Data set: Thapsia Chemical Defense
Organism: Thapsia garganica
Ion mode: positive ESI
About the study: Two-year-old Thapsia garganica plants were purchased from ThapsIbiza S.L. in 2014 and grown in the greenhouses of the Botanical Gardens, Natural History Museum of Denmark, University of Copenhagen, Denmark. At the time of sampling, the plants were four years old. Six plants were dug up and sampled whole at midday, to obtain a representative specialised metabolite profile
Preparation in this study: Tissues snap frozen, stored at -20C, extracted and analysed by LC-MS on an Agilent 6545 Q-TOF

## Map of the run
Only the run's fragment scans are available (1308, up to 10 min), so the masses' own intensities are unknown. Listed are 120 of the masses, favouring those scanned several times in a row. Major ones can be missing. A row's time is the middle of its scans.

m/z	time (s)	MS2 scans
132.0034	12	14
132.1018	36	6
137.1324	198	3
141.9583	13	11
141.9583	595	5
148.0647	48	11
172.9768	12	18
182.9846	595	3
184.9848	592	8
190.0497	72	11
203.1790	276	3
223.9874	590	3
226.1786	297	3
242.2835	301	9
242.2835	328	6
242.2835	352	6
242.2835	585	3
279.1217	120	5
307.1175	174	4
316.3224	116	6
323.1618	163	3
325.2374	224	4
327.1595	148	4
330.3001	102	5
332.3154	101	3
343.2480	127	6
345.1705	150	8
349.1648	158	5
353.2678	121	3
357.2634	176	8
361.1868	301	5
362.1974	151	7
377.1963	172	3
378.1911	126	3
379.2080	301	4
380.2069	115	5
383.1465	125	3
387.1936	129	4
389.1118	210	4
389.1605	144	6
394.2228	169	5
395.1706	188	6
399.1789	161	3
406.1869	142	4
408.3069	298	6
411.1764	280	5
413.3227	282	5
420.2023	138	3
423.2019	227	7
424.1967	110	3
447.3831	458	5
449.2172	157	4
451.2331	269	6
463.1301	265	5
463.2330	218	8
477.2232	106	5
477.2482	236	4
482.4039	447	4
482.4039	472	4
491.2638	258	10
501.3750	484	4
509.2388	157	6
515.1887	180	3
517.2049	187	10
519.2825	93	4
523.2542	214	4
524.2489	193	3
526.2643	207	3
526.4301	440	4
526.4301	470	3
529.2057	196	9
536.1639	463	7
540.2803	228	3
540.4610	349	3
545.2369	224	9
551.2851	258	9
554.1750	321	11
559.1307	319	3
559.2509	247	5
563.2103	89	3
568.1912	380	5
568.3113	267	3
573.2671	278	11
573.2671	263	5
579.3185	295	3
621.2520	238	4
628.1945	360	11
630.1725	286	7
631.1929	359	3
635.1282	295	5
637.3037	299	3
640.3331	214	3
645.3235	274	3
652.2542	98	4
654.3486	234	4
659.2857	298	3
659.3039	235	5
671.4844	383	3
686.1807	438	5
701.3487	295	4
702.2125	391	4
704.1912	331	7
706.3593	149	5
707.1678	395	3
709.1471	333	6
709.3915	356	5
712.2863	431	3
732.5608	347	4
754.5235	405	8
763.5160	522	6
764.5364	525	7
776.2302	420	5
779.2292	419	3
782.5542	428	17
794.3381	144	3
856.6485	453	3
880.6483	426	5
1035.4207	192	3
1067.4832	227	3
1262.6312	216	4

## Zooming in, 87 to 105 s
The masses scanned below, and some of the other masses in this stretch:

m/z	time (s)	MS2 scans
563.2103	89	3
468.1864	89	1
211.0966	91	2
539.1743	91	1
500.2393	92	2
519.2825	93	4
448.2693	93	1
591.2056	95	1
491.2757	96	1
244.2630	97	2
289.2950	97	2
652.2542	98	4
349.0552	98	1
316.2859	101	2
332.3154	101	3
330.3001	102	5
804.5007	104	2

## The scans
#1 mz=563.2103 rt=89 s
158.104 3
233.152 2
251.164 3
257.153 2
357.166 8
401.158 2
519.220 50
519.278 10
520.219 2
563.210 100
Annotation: Best ion formula, uncertain: C26H36NaO12+. A better scan would help confirm this. Confidence 0.78.
Peak assignments: m/z 251.164 C15H23O3+; m/z 257.153 C17H21O2+; m/z 519.220 C25H36NaO10+ (CO2 lost); m/z 563.210 C26H36NaO12+ precursor

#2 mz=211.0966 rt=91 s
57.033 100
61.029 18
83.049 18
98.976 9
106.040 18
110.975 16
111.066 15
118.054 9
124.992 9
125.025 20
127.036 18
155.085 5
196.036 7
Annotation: Ion C11H15O4+, likely [M+H]+ of C11H14O4; structure open. Confidence 0.72.
Ranked candidates for C11H14O4 [M+H]+: Propiosyringone, CCC(=O)c1cc(OC)c(O)c(OC)c1: 0.13; other: 0.87
Peak assignments: m/z 57.033 C3H5O+; m/z 61.029 C2H5O2+; m/z 83.049 C5H7O+; m/z 106.040 C7H6O+•

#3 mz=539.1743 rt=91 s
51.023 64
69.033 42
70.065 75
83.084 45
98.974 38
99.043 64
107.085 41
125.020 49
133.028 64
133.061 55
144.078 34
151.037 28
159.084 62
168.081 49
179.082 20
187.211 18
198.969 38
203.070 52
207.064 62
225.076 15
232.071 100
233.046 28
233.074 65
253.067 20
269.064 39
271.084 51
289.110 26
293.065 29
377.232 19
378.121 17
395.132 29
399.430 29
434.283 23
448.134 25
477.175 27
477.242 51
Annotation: Fragments with one fitting formula: 107.085 C8H11+, 70.065 C4H8N+, 51.023 C4H3+. Possible markers: 70.065 (proline immonium).

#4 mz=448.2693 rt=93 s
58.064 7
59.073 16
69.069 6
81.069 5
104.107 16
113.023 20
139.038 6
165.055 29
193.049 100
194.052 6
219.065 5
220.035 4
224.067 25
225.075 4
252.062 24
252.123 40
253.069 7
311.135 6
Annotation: Best ion formula, uncertain: C25H38NO6+. Confidence 0.78.
Peak assignments: m/z 58.064 C3H8N+; m/z 69.069 C5H9+; m/z 81.069 C6H9+; m/z 104.107 C5H14NO+; m/z 113.023 C5H5O3+; m/z 139.038 C7H7O3+; m/z 165.055 C9H9O3+; m/z 193.049 C10H9O4+; m/z 219.065 C12H11O4+; m/z 224.067 C11H12O5+•; m/z 225.075 C11H13O5+; m/z 252.062 C12H12O6+•; m/z 252.123 C13H18NO4+; m/z 253.069 C12H13O6+

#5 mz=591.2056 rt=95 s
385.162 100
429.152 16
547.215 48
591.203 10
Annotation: Ion C27H36NaO13+, likely [M+Na]+ of C27H36O13; structure open. This ion alone may not settle the call. Confidence 0.70.
Peak assignments: m/z 547.215 C26H36NaO11+ (CO2 lost); m/z 591.203 C27H36NaO13+ precursor

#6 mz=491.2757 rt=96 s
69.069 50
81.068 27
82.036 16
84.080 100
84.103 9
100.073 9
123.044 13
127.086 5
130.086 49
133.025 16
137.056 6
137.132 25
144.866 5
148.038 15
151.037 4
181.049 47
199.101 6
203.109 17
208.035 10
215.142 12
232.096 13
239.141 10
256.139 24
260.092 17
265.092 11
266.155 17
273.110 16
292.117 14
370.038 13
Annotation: Fragments with one fitting formula: 137.132 C10H17+, 84.080 C5H10N+, 69.069 C5H9+. Possible markers: 84.080 (lysine or pipecolate immonium).

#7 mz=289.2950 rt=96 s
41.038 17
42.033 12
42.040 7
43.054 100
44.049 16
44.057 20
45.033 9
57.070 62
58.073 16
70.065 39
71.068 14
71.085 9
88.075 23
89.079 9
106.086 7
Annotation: Fragments with one fitting formula: 88.075 C4H10NO+, 71.085 C5H11+, 70.065 C4H8N+, 57.070 C4H9+, 45.033 C2H5O+, 44.049 C2H6N+, 43.054 C3H7+, 42.033 C2H4N+, 41.038 C3H5+. Possible markers: 70.065 (proline immonium).

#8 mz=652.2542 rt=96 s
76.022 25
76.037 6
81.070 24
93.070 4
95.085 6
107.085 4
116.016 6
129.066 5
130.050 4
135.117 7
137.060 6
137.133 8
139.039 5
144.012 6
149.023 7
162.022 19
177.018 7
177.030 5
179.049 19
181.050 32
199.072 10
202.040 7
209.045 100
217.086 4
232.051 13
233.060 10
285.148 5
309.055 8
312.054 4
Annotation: Best ion formula, uncertain: C30H42N3O11S+. Confidence 0.81. Class: Carboxylic acids and derivatives.
Peak assignments: m/z 76.022 C2H6NS+; m/z 81.070 C6H9+; m/z 93.070 C7H9+; m/z 95.085 C7H11+; m/z 107.085 C8H11+; m/z 116.016 C4H6NOS+; m/z 129.066 C5H9N2O2+; m/z 130.050 C5H8NO3+; m/z 135.117 C10H15+; m/z 137.060 C8H9O2+; m/z 137.133 C10H17+; m/z 139.039 C7H7O3+; m/z 144.012 C5H6NO2S+; m/z 149.023 C8H5O3+; m/z 162.022 C5H8NO3S+; m/z 177.018 C9H5O4+; m/z 177.030 C8H5N2O3+; m/z 181.050 C9H9O4+; m/z 199.072 C8H11N2O4+; m/z 209.045 C10H9O5+; m/z 217.086 C13H13O3+

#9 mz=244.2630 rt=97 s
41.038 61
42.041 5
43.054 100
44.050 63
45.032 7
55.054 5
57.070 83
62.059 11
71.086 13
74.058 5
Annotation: Ion C15H34NO+, likely [M+H]+ of C15H33NO; structure open. Confidence 0.97.
Ranked candidates for C15H33NO [M+H]+: 2-(tridecan-2-ylamino)ethanol, CCCCCCCCCCCC(C)NCCO: 0.45; 2-tridecoxyethanamine, CCCCCCCCCCCCCOCCN: 0.05; other: 0.50
Peak assignments: m/z 41.038 C3H5+; m/z 43.054 C3H7+; m/z 44.050 C2H6N+; m/z 45.032 C2H5O+; m/z 55.054 C4H7+; m/z 57.070 C4H9+; m/z 62.059 C2H8NO+; m/z 71.086 C5H11+

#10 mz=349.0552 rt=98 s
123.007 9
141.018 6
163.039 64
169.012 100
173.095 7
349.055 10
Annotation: Ion C16H13O9+, likely [M+H]+ of C16H12O9; structure open. Confidence 0.88.
Peak assignments: m/z 141.018 C6H5O4+; m/z 163.039 C9H7O3+; m/z 169.012 C7H5O5+; m/z 349.055 C16H13O9+ precursor

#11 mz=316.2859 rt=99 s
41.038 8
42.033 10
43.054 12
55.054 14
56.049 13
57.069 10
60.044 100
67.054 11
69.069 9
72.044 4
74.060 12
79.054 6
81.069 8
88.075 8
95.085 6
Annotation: Ion C18H38NO3+, likely [M+H]+ of C18H37NO3; structure open. Confidence 0.76.
Peak assignments: m/z 41.038 C3H5+; m/z 42.033 C2H4N+; m/z 43.054 C3H7+; m/z 55.054 C4H7+; m/z 56.049 C3H6N+; m/z 57.069 C4H9+; m/z 60.044 C2H6NO+; m/z 67.054 C5H7+; m/z 69.069 C5H9+; m/z 72.044 C3H6NO+; m/z 74.060 C3H8NO+; m/z 79.054 C6H7+; m/z 81.069 C6H9+; m/z 88.075 C4H10NO+; m/z 95.085 C7H11+

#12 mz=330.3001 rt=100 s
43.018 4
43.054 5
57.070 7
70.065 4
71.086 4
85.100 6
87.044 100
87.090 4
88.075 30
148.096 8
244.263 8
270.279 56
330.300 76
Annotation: Composition C19H40NO3+; not identified further. Confidence 0.98.
Ranked candidates for C19H39NO3 [M+H]+: CCCCCCCCCCCCCN(CCO)CCOC(C)=O (in silico): 0.14; other: 0.86
Peak assignments: m/z 43.018 C2H3O+; m/z 43.054 C3H7+; m/z 57.070 C4H9+; m/z 70.065 C4H8N+; m/z 71.086 C5H11+; m/z 85.100 C6H13+; m/z 87.044 C4H7O2+; m/z 88.075 C4H10NO+; m/z 148.096 C6H14NO3+; m/z 244.263 C15H34NO+ (C4H6O2 lost); m/z 270.279 C17H36NO+ (C2H4O2 lost); m/z 330.300 C19H40NO3+ precursor

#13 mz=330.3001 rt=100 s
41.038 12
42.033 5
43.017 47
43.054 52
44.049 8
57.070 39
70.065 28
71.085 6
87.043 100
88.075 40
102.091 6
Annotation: Ion C19H40NO3+, likely [M+H]+ of C19H39NO3; structure open. Confidence 0.95.
Ranked candidates for C19H39NO3 [M+H]+: CCCCCCCCCCCCCN(CCO)CCOC(C)=O (in silico): 0.11; other: 0.89
Peak assignments: m/z 41.038 C3H5+; m/z 42.033 C2H4N+; m/z 43.017 C2H3O+; m/z 43.054 C3H7+; m/z 44.049 C2H6N+; m/z 57.070 C4H9+; m/z 70.065 C4H8N+; m/z 71.085 C5H11+; m/z 87.043 C4H7O2+; m/z 88.075 C4H10NO+; m/z 102.091 C5H12NO+

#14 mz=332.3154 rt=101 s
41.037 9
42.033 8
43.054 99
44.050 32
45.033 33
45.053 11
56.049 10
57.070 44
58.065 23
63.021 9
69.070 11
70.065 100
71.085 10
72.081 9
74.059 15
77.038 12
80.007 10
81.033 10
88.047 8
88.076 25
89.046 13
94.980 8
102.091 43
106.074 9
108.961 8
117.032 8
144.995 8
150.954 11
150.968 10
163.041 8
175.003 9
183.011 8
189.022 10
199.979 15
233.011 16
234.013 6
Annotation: Composition C19H42NO3+; not identified further. Confidence 1.00. Class: Organonitrogen compounds.
Peak assignments: m/z 42.033 C2H4N+; m/z 43.054 C3H7+; m/z 44.050 C2H6N+; m/z 45.033 C2H5O+; m/z 56.049 C3H6N+; m/z 57.070 C4H9+; m/z 58.065 C3H8N+; m/z 69.070 C5H9+; m/z 70.065 C4H8N+; m/z 71.085 C5H11+; m/z 72.081 C4H10N+; m/z 74.059 C3H8NO+; m/z 77.038 C6H5+; m/z 81.033 C5H5O+; m/z 88.076 C4H10NO+; m/z 102.091 C5H12NO+

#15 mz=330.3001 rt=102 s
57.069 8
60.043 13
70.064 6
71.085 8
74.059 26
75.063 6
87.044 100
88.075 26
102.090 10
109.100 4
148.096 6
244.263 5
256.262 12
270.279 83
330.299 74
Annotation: Composition C19H40NO3+; not identified further. Confidence 0.98.
Ranked candidates for C19H39NO3 [M+H]+: CCCCCCCCCCCCCN(CCO)CCOC(C)=O (in silico): 0.14; other: 0.86
Peak assignments: m/z 57.069 C4H9+; m/z 70.064 C4H8N+; m/z 71.085 C5H11+; m/z 74.059 C3H8NO+; m/z 87.044 C4H7O2+; m/z 88.075 C4H10NO+; m/z 109.100 C8H13+; m/z 148.096 C6H14NO3+; m/z 244.263 C15H34NO+ (C4H6O2 lost); m/z 256.262 C16H34NO+ (C3H6O2 lost); m/z 270.279 C17H36NO+ (C2H4O2 lost); m/z 330.299 C19H40NO3+ precursor

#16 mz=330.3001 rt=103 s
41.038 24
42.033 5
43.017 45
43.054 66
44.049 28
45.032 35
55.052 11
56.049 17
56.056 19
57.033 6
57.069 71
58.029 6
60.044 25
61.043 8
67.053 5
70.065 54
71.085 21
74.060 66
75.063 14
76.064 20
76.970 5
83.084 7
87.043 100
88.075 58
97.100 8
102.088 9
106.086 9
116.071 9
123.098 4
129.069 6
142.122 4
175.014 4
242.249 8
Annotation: Ion C19H40NO3+, likely [M+H]+ of C19H39NO3; structure open. Confidence 0.92.
Ranked candidates for C19H39NO3 [M+H]+: CCCCCCCCCCCCCN(CCO)CCOC(C)=O (in silico): 0.11; other: 0.89
Peak assignments: m/z 41.038 C3H5+; m/z 42.033 C2H4N+; m/z 43.017 C2H3O+; m/z 43.054 C3H7+; m/z 44.049 C2H6N+; m/z 45.032 C2H5O+; m/z 56.049 C3H6N+; m/z 57.033 C3H5O+; m/z 57.069 C4H9+; m/z 58.029 C2H4NO+; m/z 60.044 C2H6NO+; m/z 67.053 C5H7+; m/z 70.065 C4H8N+; m/z 71.085 C5H11+; m/z 74.060 C3H8NO+; m/z 83.084 C6H11+; m/z 87.043 C4H7O2+; m/z 88.075 C4H10NO+; m/z 97.100 C7H13+; m/z 106.086 C4H12NO2+; m/z 116.071 C5H10NO2+; m/z 142.122 C8H16NO+

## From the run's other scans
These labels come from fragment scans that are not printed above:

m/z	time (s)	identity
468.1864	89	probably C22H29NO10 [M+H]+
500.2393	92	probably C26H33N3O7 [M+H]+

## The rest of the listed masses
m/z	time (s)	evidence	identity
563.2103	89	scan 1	tentatively C26H36NaO12+
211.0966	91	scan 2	probably C11H14O4 [M+H]+
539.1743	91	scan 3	unlabelled
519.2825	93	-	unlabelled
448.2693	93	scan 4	tentatively C25H38NO6+
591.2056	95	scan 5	probably C27H36O13 [M+Na]+
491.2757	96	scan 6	unlabelled
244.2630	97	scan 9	probably C15H33NO [M+H]+
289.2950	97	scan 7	unlabelled
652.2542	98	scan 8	tentatively C30H42N3O11S+
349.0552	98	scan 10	probably C16H12O9 [M+H]+
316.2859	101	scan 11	probably C18H37NO3 [M+H]+
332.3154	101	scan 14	C19H42NO3+
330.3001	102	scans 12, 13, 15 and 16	probably C19H39NO3 [M+H]+
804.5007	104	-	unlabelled